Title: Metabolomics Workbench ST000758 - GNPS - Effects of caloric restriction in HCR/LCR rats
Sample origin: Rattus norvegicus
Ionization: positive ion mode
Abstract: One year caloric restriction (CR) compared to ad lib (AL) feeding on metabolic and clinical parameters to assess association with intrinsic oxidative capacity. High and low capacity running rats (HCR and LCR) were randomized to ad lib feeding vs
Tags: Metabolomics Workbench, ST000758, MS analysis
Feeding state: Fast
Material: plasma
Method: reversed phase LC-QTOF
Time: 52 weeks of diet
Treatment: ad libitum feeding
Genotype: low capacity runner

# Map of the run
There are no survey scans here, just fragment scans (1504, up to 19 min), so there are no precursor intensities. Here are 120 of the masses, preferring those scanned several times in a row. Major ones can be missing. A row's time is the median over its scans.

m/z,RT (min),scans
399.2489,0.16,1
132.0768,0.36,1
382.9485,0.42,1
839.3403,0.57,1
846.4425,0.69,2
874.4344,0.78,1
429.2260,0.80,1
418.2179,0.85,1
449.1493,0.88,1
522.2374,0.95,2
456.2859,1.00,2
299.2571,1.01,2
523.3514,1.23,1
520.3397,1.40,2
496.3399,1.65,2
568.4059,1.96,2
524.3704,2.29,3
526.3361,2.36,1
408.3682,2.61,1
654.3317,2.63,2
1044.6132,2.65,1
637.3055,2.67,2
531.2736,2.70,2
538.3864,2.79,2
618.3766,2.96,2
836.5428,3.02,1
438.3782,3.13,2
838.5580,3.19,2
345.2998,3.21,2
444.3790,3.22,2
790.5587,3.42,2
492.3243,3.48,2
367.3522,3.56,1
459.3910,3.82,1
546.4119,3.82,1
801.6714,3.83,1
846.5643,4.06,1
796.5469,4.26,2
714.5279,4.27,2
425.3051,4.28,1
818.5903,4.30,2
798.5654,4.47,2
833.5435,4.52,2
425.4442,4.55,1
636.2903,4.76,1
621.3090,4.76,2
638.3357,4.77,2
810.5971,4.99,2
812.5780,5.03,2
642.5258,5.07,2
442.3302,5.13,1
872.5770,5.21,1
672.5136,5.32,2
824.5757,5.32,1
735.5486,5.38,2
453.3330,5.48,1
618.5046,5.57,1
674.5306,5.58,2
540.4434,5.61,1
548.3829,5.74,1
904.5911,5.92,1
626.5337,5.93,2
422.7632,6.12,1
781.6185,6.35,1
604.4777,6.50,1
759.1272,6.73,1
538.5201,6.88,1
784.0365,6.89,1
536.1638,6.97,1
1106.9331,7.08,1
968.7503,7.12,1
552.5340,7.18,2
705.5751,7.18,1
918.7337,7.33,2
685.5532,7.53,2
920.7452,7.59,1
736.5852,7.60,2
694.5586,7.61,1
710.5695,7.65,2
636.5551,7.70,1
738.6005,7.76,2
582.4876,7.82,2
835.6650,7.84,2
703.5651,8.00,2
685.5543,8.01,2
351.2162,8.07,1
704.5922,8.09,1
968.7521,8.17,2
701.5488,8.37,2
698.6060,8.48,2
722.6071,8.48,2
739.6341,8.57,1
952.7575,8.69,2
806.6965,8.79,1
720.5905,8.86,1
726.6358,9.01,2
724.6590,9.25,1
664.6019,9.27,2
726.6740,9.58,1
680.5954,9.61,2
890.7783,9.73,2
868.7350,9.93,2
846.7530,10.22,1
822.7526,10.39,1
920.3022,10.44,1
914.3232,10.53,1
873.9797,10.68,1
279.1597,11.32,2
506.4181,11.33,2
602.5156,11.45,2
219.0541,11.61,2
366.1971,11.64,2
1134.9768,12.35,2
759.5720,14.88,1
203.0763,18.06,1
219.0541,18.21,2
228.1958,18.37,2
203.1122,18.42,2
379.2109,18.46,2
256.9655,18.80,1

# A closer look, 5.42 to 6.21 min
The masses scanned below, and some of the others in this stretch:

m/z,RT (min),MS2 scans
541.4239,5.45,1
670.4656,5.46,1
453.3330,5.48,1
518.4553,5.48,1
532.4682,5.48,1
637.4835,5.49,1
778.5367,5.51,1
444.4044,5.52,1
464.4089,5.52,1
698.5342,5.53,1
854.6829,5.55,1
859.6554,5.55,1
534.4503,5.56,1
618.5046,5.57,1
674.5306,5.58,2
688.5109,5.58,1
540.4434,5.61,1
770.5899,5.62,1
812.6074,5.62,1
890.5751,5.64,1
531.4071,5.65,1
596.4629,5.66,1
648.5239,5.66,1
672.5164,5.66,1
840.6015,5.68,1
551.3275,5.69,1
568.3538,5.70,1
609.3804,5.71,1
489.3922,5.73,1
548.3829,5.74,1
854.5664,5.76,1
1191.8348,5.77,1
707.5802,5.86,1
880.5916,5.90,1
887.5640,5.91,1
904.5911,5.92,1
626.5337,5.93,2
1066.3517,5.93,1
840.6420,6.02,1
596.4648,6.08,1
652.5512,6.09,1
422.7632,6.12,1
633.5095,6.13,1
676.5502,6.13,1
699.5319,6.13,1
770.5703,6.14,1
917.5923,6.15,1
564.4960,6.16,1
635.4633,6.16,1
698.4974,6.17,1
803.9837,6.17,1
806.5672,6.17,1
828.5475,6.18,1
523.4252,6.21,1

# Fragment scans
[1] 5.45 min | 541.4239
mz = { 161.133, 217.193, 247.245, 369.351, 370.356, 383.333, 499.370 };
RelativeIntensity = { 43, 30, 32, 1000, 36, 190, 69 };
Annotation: The ion is C35H57O4+. Confidence 0.98. Class: Steroids and steroid derivatives.
Annotated peaks:
  m/z 161.133 C12H17+
  m/z 369.351 C27H45+
  m/z 383.333 C27H43O+

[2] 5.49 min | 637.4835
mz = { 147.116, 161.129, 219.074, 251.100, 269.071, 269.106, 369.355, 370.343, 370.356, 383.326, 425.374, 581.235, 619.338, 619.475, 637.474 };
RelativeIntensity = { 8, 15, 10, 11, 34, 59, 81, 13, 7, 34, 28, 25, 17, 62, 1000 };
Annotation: Precursor loses H2O to 619.475. Small ions: 161.129 C7H17N2O2+.

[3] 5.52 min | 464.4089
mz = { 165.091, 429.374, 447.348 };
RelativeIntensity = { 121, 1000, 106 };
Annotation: The ion is C29H54NO3+. Confidence 0.99. Class: Prenol lipids.
Annotated peaks:
  m/z 165.091 C10H13O2+
  m/z 429.374 C29H49O2+ (loss of H2O + NH3)

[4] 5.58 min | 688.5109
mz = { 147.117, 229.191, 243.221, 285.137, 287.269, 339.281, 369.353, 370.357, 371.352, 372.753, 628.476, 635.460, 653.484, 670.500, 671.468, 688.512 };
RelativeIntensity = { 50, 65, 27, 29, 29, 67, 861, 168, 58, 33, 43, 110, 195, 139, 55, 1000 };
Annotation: Ion formula probably C39H71NNaO7+. Another ion of the same compound would help confirm this. Confidence 0.69.
Annotated peaks:
  m/z 147.117 C11H15+
  m/z 369.353 C27H45+
  m/z 371.352 C23H47O3+
  m/z 688.512 C39H71NNaO7+ (precursor)

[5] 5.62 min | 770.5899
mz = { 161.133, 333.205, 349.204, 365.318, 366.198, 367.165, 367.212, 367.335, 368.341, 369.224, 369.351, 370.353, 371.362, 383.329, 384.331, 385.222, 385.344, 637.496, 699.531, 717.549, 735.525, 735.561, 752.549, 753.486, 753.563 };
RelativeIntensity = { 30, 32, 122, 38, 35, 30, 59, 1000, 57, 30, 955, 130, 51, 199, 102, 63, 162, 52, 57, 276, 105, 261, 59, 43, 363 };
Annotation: Ion formula probably C47H80NO7+. A better scan would help confirm this.

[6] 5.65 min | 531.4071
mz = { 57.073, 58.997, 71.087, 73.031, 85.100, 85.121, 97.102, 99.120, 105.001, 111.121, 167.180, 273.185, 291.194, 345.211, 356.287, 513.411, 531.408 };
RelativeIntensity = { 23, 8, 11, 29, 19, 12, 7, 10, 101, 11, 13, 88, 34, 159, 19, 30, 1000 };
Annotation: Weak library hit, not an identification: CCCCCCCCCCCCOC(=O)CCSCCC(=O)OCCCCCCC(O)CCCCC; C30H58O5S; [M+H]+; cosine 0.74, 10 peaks. Formula candidates: C30H59O5S+ 0.21. Small ions: 167.180 C12H23+.

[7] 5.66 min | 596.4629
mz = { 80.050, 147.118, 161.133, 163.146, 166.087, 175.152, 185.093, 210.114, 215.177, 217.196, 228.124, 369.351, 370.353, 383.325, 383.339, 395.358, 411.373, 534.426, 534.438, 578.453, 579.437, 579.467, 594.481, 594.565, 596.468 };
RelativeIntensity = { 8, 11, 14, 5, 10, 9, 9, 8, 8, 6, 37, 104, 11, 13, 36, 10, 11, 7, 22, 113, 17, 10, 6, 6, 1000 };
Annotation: Ion formula probably C33H62N3O6+. Confidence 0.56.
Annotated peaks:
  m/z 80.050 C5H6N+
  m/z 147.118 C11H15+
  m/z 161.133 C12H17+
  m/z 163.146 C7H19N2O2+
  m/z 166.087 C9H12NO2+
  m/z 185.093 C8H13N2O3+
  m/z 210.114 C11H16NO3+
  m/z 215.177 C11H23N2O2+
  m/z 217.196 C16H25+
  m/z 228.124 C11H18NO4+
  m/z 369.351 C27H45+
  m/z 534.426 C31H56N3O4+ (loss of C2H6O2)
  m/z 578.453 C33H60N3O5+ (loss of H2O)
  m/z 579.437 C33H59N2O6+ (loss of NH3)
  m/z 596.468 C33H62N3O6+ (precursor)

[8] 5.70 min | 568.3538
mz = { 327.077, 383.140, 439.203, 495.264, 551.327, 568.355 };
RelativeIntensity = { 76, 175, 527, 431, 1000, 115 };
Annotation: Ion C34H51NO4P+, likely [M+NH4]+ of C34H47O4P; structure open. Confidence 0.90.
Annotated peaks:
  m/z 439.203 C26H32O4P+
  m/z 551.327 C34H48O4P+ (loss of NH3)
  m/z 568.355 C34H51NO4P+ (precursor)
Structure candidates for C34H47O4P [M+NH4]+, most likely first:
  0.22 bis(2,4-ditert-butylphenyl) phenyl phosphate, CC(C)(C)c1ccc(OP(=O)(Oc2ccccc2)Oc2ccc(C(C)(C)C)cc2C(C)(C)C)c(C(C)(C)C)c1
  0.12 CC(C)(C)c1ccc(OP(=O)(Oc2ccc(C(C)(C)C)cc2)Oc2ccc(C(C)(C)C)cc2C(C)(C)C)cc1 (in silico)
  0.66 something else

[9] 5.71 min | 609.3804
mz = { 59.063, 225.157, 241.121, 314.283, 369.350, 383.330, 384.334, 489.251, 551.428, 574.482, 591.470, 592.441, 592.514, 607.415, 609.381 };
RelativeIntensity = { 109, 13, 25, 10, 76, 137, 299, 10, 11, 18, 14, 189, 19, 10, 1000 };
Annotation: Ion formula probably C36H54N2O4P+. Another ion of the same compound would help confirm this.

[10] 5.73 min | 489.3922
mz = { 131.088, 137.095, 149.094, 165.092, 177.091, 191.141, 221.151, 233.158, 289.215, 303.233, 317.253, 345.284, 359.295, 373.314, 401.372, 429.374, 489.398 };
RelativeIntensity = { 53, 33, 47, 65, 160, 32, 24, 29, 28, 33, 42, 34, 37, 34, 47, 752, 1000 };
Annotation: Ion formula probably C31H53O4+. Confidence 0.90. Class: Prenol lipids. A better scan would help confirm this.
Annotated peaks:
  m/z 165.092 C10H13O2+
  m/z 177.091 C11H13O2+
  m/z 303.233 C20H31O2+
  m/z 359.295 C24H39O2+
  m/z 429.374 C29H49O2+ (loss of C2H4O2)
  m/z 489.398 C31H53O4+ (precursor)

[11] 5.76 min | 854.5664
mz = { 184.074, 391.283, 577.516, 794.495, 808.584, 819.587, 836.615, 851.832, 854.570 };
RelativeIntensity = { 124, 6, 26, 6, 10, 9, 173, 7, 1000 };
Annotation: Fragments are those of a phosphatidylcholine. Mass fits PC 42:10, C50H80NO8P, as [M+H]+.
Annotated peaks:
  m/z 184.074 C5H15NO4P+
  m/z 854.570 C50H81NO8P+ (precursor)

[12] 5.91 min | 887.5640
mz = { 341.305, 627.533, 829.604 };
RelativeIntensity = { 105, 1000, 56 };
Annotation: The ion is C47H84O13P+. Another ion of the same compound would help confirm this.

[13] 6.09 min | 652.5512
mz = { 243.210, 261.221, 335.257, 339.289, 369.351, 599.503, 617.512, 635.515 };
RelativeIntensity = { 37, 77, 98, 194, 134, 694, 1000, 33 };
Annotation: The ion is C39H74NO6+.

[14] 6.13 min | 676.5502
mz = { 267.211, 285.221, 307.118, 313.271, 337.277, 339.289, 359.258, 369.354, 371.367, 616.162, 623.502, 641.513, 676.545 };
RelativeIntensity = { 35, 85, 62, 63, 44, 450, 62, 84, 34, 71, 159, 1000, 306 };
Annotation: Ion C41H74NO6+, likely [M+NH4]+ of C41H70O6; structure open. Confidence 0.95. Class: Glycerolipids.
Annotated peaks:
  m/z 285.221 C20H29O+
  m/z 307.118 C16H19O6+
  m/z 339.289 C21H39O3+
  m/z 359.258 C23H35O3+
  m/z 369.354 C27H45+
  m/z 623.502 C41H67O4+ (loss of 2 H2O + NH3)
  m/z 641.513 C41H69O5+ (loss of H2O + NH3)

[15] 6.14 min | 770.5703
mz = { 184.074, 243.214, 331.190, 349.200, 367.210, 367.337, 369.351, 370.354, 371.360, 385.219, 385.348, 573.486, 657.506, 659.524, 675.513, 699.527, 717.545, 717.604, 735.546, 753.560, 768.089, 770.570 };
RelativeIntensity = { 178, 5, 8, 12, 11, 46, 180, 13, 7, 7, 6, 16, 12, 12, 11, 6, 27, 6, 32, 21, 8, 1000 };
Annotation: Ion formula probably C43H81NO8P+. A better scan would help confirm this. Confidence 0.77.
Annotated peaks:
  m/z 184.074 C5H15NO4P+
  m/z 331.190 C13H32O7P+
  m/z 367.337 C27H43+
  m/z 385.219 C27H29O2+
  m/z 657.506 C41H70O4P+
  m/z 675.513 C41H72O5P+
  m/z 717.545 C40H78O8P+ (loss of C3H3N)
  m/z 770.570 C43H81NO8P+ (precursor)

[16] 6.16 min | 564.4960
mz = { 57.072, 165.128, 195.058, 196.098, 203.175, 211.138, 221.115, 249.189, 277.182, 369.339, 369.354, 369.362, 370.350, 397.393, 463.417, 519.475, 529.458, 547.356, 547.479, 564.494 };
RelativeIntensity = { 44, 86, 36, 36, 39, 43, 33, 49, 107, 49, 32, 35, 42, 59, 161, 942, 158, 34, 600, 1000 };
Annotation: Precursor loses CH3NO to 519.475. Small ions: 165.128 C11H17O+.

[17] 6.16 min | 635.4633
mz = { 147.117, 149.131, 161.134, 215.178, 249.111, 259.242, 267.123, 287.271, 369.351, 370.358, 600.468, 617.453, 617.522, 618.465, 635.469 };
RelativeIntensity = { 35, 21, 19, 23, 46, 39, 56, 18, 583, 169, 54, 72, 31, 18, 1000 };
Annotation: Formula candidates: C39H64NaO5+ 0.18. Small ions: 147.117 C11H15+.

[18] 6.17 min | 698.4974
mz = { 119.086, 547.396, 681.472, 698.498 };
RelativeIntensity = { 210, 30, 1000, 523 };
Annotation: Ion formula probably C42H68NO7+. Confidence 0.58.
Annotated peaks:
  m/z 119.086 C9H11+
  m/z 681.472 C42H65O7+ (loss of NH3)
  m/z 698.498 C42H68NO7+ (precursor)
Structure candidates for C42H64O7 [M+NH4]+, most likely first:
  0.14 CCCCCCCCCCCCCCCCCC(=O)OCC(O)C1OC(c2ccc(C)c(C)c2)OC2COC(c3ccc(C)c(C)c3)OC21
  0.86 something else

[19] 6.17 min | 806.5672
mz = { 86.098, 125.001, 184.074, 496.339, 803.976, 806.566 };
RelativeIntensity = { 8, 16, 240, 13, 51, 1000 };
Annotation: Lipid: PC 38:6 (C46H80NO8P, [M+H]+).
Annotated peaks:
  m/z 125.001 C2H6O4P+
  m/z 184.074 C5H15NO4P+
  m/z 496.339 C24H51NO7P+
  m/z 806.566 C46H81NO8P+ (precursor)

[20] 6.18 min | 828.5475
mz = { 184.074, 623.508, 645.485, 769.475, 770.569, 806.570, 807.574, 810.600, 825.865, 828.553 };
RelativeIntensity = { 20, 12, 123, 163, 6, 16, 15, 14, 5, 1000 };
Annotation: Comes out with scan 19, and together they fit one molecule, C46H80NO8P, as [M+H]+ there and [M+Na]+ here. The ion is then C46H80NNaO8P+.

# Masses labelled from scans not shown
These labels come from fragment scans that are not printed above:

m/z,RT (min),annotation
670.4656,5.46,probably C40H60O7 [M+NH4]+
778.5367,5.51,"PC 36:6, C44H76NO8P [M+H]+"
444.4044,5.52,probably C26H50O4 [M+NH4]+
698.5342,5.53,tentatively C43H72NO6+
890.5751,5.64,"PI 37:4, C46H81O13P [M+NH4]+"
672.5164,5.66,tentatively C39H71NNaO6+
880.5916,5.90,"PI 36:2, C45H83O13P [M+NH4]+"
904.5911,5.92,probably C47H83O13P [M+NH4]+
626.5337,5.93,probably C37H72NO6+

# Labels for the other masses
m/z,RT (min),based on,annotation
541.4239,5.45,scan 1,C35H57O4+
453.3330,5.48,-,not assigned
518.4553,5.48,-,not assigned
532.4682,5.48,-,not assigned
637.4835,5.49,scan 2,not assigned
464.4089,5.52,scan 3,C29H54NO3+
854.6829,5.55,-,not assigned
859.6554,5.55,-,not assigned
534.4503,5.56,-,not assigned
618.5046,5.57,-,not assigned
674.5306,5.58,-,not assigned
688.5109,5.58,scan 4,tentatively C39H71NNaO7+
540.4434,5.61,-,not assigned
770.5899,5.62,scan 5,tentatively C47H80NO7+
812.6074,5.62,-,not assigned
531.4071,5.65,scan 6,not assigned
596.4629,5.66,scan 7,tentatively C33H62N3O6+
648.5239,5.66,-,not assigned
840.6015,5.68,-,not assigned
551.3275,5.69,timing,probably [M+H]+ of the molecule that gives 568.3538 (C34H47O4P)
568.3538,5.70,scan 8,probably C34H47O4P [M+NH4]+
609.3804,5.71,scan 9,tentatively C36H54N2O4P+
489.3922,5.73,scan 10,tentatively C31H53O4+
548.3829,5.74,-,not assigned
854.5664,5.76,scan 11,"PC 42:10, C50H80NO8P [M+H]+"
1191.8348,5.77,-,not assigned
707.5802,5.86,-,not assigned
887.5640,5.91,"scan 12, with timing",probably [M+H]+ of the molecule that gives 904.5911 (C47H83O13P)
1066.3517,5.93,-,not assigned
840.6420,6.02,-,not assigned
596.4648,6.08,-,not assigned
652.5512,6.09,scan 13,probably C39H74NO6+
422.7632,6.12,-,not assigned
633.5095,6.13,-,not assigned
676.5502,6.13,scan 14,probably C41H70O6 [M+NH4]+
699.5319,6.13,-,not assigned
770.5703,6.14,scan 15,tentatively C43H81NO8P+
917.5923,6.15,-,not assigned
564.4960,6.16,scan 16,not assigned
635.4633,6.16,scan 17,not assigned
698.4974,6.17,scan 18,tentatively C42H68NO7+
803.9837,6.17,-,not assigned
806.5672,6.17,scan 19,"PC 38:6, C46H80NO8P [M+H]+"
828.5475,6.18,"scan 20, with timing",probably [M+Na]+ of the molecule that gives 806.5672 (PC 38:6)
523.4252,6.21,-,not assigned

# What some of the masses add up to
- At 5.70 min, 2 masses probably come from one molecule, C34H47O4P: 568.3538 [M+NH4]+ and 551.3275 [M+H]+.
- At 5.92 min, 2 masses probably come from one molecule, C47H83O13P: 904.5911 [M+NH4]+ and 887.5640 [M+H]+.
- At 6.17 min, 2 masses probably come from one molecule, PC 38:6 (C46H80NO8P): 806.5672 [M+H]+ and 828.5475 [M+Na]+.